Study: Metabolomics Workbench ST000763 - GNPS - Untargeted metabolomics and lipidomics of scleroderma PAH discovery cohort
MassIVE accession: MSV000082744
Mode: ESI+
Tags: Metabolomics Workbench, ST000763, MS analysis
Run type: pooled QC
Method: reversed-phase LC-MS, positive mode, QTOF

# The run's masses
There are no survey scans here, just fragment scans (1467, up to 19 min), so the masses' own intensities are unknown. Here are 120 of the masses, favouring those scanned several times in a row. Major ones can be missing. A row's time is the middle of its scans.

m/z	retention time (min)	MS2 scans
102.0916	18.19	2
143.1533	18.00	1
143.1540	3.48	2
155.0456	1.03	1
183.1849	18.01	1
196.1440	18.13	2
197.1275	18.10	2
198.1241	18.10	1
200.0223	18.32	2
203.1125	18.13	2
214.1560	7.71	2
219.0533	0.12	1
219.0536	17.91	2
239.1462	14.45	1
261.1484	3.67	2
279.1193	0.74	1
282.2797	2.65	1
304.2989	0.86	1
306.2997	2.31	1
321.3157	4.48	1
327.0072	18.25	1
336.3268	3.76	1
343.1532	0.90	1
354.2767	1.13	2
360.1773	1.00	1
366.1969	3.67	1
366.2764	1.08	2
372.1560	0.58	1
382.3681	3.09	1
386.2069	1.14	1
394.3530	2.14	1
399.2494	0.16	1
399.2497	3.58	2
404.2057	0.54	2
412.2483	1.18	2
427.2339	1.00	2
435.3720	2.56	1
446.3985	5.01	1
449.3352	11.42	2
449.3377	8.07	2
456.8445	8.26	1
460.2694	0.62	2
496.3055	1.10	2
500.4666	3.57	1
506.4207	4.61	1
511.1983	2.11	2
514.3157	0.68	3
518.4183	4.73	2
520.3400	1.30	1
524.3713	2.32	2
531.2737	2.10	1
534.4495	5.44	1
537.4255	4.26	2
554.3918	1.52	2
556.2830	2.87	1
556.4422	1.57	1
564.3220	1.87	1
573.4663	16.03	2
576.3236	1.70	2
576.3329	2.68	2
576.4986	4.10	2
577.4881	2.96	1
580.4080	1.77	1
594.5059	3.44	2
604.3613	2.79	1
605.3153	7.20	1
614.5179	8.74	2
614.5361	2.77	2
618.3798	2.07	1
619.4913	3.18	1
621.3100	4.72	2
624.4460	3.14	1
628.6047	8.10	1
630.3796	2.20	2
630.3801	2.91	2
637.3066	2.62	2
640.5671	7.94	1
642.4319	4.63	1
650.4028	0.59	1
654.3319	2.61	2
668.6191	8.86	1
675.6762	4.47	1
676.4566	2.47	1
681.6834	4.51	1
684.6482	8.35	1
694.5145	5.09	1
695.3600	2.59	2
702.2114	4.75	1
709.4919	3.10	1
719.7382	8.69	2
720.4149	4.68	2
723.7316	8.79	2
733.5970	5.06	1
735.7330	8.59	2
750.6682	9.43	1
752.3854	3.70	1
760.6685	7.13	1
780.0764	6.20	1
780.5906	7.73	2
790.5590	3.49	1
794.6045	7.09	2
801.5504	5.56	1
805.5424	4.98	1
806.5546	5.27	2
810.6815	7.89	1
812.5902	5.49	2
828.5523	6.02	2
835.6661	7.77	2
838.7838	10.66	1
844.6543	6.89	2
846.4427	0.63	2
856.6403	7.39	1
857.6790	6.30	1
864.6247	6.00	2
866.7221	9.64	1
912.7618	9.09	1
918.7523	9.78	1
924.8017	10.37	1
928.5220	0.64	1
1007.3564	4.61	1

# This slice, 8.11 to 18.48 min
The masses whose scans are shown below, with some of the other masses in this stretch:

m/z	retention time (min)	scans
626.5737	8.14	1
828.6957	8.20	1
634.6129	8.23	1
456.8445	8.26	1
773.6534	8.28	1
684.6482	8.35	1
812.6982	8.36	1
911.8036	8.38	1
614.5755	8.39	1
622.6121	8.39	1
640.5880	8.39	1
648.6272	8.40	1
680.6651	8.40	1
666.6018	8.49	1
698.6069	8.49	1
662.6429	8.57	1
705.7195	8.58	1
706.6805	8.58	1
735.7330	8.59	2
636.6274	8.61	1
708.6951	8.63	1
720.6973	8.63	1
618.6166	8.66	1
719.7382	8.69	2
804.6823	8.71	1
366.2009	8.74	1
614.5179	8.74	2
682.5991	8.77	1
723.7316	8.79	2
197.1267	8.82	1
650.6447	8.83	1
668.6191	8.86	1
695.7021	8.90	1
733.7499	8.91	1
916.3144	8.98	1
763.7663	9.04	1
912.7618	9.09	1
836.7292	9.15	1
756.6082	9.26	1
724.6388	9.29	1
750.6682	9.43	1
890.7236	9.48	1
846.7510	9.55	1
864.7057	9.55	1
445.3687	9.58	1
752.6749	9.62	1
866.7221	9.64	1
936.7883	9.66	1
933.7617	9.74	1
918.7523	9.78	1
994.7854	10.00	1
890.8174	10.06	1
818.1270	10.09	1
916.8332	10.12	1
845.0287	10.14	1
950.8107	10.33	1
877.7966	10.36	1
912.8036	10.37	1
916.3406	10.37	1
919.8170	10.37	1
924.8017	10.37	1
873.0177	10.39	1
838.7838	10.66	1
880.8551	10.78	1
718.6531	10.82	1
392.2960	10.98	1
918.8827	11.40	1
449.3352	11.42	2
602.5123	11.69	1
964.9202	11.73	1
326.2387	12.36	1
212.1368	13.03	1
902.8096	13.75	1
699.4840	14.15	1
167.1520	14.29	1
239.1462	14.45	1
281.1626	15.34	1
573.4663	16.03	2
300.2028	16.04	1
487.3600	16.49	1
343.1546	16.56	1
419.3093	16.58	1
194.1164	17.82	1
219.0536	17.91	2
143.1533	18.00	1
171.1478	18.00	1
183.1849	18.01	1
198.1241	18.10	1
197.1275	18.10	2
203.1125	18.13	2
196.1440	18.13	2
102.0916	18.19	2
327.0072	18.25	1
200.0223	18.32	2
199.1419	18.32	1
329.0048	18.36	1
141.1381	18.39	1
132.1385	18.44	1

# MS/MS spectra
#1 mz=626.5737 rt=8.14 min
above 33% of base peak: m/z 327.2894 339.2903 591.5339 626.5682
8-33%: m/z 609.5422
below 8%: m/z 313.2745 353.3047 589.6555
The fragments point to diacylglycerol: DG 17:0_18:1, C38H72O5, [M+NH4]+. Double-bond positions are not determined.

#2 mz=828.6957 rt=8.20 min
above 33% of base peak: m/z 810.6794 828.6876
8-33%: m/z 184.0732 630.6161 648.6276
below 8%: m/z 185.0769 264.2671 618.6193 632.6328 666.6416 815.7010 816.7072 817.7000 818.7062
Level 4: C48H93NO9 | [M+H]+.

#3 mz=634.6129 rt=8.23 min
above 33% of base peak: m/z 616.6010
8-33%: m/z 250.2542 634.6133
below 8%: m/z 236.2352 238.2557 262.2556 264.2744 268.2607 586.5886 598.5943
C41H80NO3+; most likely C41H79NO3 as [M+H]+. No structure assigned.

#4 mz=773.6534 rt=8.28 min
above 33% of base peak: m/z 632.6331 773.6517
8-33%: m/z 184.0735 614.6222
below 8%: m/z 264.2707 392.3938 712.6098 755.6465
Ion formula C44H90N2O6P+; adduct and structure open. Likely class: Organic phosphoric acids and derivatives.

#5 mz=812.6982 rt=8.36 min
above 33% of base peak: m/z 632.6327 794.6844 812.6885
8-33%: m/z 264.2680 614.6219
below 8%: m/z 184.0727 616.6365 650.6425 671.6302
C48H93NO8, [M+H]+: HexCer 18:1;O2/24:0 or an isomer (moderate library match).

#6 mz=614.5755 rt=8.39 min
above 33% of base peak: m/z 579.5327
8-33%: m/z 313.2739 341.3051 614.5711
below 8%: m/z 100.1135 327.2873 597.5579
Tentative composition C37H76NO5+.

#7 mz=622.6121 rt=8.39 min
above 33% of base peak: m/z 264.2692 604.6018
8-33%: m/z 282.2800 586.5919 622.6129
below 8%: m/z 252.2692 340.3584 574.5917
ceramide; Cer 18:1;O2/22:0; C40H79NO3; [M+H]+. Double-bond positions are not determined.

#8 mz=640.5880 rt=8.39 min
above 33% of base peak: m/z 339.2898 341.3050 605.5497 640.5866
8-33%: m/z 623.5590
[M+NH4]+ of DG 18:0_18:1, C39H74O5 (rule-based lipid annotation). Chain lengths come from the fragments; sn-positions and double-bond positions are open.

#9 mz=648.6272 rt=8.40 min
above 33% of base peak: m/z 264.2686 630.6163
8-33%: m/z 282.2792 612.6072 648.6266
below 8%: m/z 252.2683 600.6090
Level 3: Cer 18:1;O2/24:1 | C42H81NO3 | [M+H]+.

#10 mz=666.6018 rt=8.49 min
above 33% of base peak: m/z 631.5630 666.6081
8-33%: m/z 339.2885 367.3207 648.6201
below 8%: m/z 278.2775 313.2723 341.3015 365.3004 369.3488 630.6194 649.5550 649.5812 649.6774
DG 18:1_20:1, C41H76O5, [M+NH4]+; diacylglycerol by its class-specific fragments. Double-bond positions are not determined.

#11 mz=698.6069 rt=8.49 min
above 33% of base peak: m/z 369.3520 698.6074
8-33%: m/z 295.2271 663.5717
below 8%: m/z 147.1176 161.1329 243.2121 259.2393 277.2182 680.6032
C45H80NO4+; most likely C45H76O4 as [M+NH4]+. No structure assigned.

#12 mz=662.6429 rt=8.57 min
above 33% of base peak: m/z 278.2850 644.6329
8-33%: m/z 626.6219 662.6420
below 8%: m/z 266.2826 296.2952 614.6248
Ion formula C43H84NO3+; adduct and structure open.

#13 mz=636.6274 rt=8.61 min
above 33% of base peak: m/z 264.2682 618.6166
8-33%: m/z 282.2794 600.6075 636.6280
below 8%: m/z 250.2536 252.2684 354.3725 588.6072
[M+H]+ of Cer 18:1;O2/23:0, C41H81NO3 (rule-based lipid annotation). Double-bond positions are not determined.

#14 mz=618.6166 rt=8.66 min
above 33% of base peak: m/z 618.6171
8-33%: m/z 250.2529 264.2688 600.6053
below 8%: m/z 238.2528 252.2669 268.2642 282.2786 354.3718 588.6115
Elutes with scan 13, and together they fit one molecule, C41H81NO3, as [M+H]+ there and [M+H-H2O]+ here. So this ion is probably C41H80NO2+.

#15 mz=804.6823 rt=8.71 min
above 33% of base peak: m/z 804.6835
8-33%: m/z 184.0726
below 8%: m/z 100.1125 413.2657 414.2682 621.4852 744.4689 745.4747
ether phosphatidylcholine; PC O-38:0; C46H94NO7P; [M+H]+. Sum composition; the individual chains are not resolved.

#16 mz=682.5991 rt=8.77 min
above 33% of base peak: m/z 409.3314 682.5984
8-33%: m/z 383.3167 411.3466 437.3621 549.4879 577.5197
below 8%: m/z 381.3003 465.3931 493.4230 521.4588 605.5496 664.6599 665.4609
[M+NH4]+ of TG 38:1, C41H76O6 (rule-based lipid annotation). Only the total of carbons and double bonds is known.

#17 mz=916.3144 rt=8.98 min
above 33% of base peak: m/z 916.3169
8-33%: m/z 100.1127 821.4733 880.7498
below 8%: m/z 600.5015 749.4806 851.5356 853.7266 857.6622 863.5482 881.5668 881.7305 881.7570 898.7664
Low-mass fragments fit 100.1127 C6H14N+.

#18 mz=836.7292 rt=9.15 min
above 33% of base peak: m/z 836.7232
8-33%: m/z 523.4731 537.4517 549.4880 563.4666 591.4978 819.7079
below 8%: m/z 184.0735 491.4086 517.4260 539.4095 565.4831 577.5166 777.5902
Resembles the [M+NH4]+ spectrum of TG 47:1 (m/z 808.7389); the precursor differs by +CO. Ion C51H98NO7+, neutral C51H94O7. Treat the relationship as a lead only.

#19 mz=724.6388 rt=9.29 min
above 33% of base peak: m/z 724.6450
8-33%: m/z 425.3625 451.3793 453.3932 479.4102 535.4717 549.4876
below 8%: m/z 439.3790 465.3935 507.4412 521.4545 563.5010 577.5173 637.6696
C44H86NO6+; most likely C44H82O6 as [M+NH4]+. No structure assigned.

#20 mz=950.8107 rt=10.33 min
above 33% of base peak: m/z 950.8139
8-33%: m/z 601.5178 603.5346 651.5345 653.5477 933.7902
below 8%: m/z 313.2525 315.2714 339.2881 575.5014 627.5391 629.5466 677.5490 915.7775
C61H108NO6+; most likely C61H104O6 as [M+NH4]+. No structure assigned.

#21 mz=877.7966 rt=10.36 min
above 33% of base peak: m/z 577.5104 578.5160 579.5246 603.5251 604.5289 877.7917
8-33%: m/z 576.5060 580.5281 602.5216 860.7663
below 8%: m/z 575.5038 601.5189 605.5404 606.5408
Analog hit: TG 50:2 | [M+NH4]+ | delta +29.0265 | +CH3N. Ion C54H105N2O6+, neutral C54H101NO6. The formula is firmer than the structure.

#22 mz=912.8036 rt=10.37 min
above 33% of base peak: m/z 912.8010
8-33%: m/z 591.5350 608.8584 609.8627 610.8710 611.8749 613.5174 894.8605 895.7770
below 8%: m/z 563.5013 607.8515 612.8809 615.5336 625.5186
triacylglycerol; TG 55:5; C58H102O6; [M+NH4]+. Only the total of carbons and double bonds is known.

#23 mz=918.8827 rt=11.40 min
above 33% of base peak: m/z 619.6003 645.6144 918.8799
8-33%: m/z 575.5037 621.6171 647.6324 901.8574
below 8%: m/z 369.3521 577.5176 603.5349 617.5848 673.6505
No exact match. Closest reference: TG 56:2 ([M+NH4]+ 932.8641), shifted by -13.9793 (+H2 -O). So [M+NH4]+ of C59H112O5. Most simply a carbonyl reduced to CH2, position undetermined. The link is tentative.

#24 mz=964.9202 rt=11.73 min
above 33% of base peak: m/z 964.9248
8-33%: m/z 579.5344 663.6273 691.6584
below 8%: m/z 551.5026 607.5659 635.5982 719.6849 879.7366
Tentative composition C61H122NO6+.

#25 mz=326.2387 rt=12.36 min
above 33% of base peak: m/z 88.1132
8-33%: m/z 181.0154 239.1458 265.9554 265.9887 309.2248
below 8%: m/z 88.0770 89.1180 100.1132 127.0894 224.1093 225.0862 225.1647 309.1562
Low-mass fragments fit 100.1132 C6H14N+, 88.1132 C5H14N+.

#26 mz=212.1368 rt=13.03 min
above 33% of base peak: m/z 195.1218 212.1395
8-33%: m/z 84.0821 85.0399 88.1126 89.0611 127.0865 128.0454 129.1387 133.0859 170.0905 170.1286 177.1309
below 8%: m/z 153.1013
Neutral losses: C3H6 to 170.0905. Low-mass fragments fit 170.1286 C8H16N3O+, 129.1387 C7H17N2+, 88.1126 C5H14N+.

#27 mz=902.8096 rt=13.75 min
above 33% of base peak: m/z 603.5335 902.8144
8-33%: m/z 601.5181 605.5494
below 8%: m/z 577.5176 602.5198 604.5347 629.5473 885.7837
Tentative composition C57H108NO6+.

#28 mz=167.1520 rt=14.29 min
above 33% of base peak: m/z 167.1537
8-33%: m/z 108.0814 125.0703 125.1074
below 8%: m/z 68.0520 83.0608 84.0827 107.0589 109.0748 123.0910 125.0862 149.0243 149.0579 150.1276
Low-mass fragments fit 123.0910 C7H11N2+.

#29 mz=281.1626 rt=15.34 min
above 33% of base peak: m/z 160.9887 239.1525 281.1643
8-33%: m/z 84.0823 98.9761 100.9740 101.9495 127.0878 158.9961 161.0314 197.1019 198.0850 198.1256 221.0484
Neutral losses: C2H2O to 239.1525. Low-mass fragments fit 127.0878 C6H11N2O+.

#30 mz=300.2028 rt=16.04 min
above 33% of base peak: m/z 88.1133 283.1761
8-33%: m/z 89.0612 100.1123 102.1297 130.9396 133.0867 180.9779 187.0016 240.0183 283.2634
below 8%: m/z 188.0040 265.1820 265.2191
Neutral losses: NH3 to 283.1761. Low-mass fragments fit 100.1123 C6H14N+.

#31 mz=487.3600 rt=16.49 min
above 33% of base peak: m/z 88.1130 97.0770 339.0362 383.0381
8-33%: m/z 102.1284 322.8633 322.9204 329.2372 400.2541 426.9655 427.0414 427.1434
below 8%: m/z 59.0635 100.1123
Low-mass fragments fit 102.1284 C6H16N+, 100.1123 C6H14N+, 97.0770 C5H9N2+, 88.1130 C5H14N+.

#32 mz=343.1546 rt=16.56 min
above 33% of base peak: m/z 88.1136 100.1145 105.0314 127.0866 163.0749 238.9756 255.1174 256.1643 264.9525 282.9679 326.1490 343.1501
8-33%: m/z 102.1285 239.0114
Tentative composition C20H23O5+. Some main peaks are unassigned, so the spectrum may be mixed.

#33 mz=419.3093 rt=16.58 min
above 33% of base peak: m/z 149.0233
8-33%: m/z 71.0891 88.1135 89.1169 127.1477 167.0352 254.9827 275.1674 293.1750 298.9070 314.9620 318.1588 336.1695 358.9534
Low-mass fragments fit 127.1477 C9H19+.

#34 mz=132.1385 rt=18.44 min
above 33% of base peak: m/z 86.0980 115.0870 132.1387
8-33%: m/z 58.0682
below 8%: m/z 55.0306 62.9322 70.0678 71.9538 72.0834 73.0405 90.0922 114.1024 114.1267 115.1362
Tentative composition C7H18NO+. The call may need more than this one scan.

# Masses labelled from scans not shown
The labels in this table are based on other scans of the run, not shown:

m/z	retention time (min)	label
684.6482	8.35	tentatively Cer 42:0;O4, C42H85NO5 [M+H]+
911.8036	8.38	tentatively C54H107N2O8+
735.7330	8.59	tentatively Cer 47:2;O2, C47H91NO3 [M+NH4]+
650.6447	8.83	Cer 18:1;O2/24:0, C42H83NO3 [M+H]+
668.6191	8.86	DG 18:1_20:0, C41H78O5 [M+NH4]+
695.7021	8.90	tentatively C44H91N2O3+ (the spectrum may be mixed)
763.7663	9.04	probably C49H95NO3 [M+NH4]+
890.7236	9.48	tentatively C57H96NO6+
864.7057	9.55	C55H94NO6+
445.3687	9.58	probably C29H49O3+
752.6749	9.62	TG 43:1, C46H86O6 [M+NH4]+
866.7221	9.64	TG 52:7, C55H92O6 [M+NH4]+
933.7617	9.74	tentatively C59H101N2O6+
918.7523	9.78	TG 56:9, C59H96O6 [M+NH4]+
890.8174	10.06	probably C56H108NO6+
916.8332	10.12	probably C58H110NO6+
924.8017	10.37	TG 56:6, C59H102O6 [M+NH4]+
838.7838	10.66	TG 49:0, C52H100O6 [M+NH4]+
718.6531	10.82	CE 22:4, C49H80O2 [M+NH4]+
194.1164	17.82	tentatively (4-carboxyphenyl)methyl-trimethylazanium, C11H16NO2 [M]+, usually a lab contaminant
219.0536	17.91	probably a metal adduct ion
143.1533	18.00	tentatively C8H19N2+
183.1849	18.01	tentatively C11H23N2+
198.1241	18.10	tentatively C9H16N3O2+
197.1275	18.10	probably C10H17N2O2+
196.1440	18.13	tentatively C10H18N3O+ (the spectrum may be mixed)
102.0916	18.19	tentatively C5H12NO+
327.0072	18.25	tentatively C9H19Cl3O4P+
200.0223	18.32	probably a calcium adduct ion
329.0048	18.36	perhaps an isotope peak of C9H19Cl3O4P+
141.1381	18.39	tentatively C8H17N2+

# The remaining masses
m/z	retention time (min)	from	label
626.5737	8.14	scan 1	DG 17:0_18:1, C38H72O5 [M+NH4]+
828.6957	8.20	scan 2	probably C48H93NO9 [M+H]+
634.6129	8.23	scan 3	probably C41H79NO3 [M+H]+
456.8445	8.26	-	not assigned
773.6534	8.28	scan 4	C44H90N2O6P+
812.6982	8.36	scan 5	tentatively HexCer 18:1;O2/24:0 or an isomer, C48H93NO8 [M+H]+
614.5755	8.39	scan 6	tentatively C37H76NO5+
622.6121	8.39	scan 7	Cer 18:1;O2/22:0, C40H79NO3 [M+H]+
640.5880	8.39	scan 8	DG 18:0_18:1, C39H74O5 [M+NH4]+
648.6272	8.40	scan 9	Cer 18:1;O2/24:1, C42H81NO3 [M+H]+
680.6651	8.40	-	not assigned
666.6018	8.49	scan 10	DG 18:1_20:1, C41H76O5 [M+NH4]+
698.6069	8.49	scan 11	probably C45H76O4 [M+NH4]+
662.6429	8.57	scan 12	C43H84NO3+
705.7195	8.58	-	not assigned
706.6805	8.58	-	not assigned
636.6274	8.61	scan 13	Cer 18:1;O2/23:0, C41H81NO3 [M+H]+
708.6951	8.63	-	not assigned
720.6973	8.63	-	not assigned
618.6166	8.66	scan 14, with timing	probably [M+H-H2O]+ of the molecule that gives 636.6274 (Cer 18:1;O2/23:0)
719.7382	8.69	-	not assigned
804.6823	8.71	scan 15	PC O-38:0, C46H94NO7P [M+H]+
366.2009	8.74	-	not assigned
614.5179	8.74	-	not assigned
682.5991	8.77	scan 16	TG 38:1, C41H76O6 [M+NH4]+
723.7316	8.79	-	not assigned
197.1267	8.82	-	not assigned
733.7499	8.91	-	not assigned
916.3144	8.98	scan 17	not assigned
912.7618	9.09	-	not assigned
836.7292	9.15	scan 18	probably C51H94O7 [M+NH4]+
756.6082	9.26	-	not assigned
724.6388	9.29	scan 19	probably C44H82O6 [M+NH4]+
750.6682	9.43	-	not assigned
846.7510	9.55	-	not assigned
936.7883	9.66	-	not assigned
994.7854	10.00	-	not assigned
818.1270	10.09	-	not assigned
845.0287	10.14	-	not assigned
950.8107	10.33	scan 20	probably C61H104O6 [M+NH4]+
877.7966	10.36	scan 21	probably C54H101NO6 [M+NH4]+
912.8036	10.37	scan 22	TG 55:5, C58H102O6 [M+NH4]+
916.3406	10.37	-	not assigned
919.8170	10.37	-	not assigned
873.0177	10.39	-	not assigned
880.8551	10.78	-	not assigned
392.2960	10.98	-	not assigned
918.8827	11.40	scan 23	probably C59H112O5 [M+NH4]+
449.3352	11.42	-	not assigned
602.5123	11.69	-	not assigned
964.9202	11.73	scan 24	tentatively C61H122NO6+
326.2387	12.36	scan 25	not assigned
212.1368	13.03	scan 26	not assigned
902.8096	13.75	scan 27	tentatively C57H108NO6+
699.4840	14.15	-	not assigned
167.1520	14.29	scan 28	not assigned
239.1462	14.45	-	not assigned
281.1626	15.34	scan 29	not assigned
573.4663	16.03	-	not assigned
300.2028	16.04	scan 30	not assigned
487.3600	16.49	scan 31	not assigned
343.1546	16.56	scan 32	tentatively C20H23O5+ (the spectrum may be mixed)
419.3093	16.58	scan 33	not assigned
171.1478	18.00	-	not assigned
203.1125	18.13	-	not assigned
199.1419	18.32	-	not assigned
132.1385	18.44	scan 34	tentatively C7H18NO+

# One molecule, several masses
- At 8.61 min, 2 masses probably come from one molecule, Cer 18:1;O2/23:0 (C41H81NO3): 636.6274 [M+H]+ and 618.6166 [M+H-H2O]+.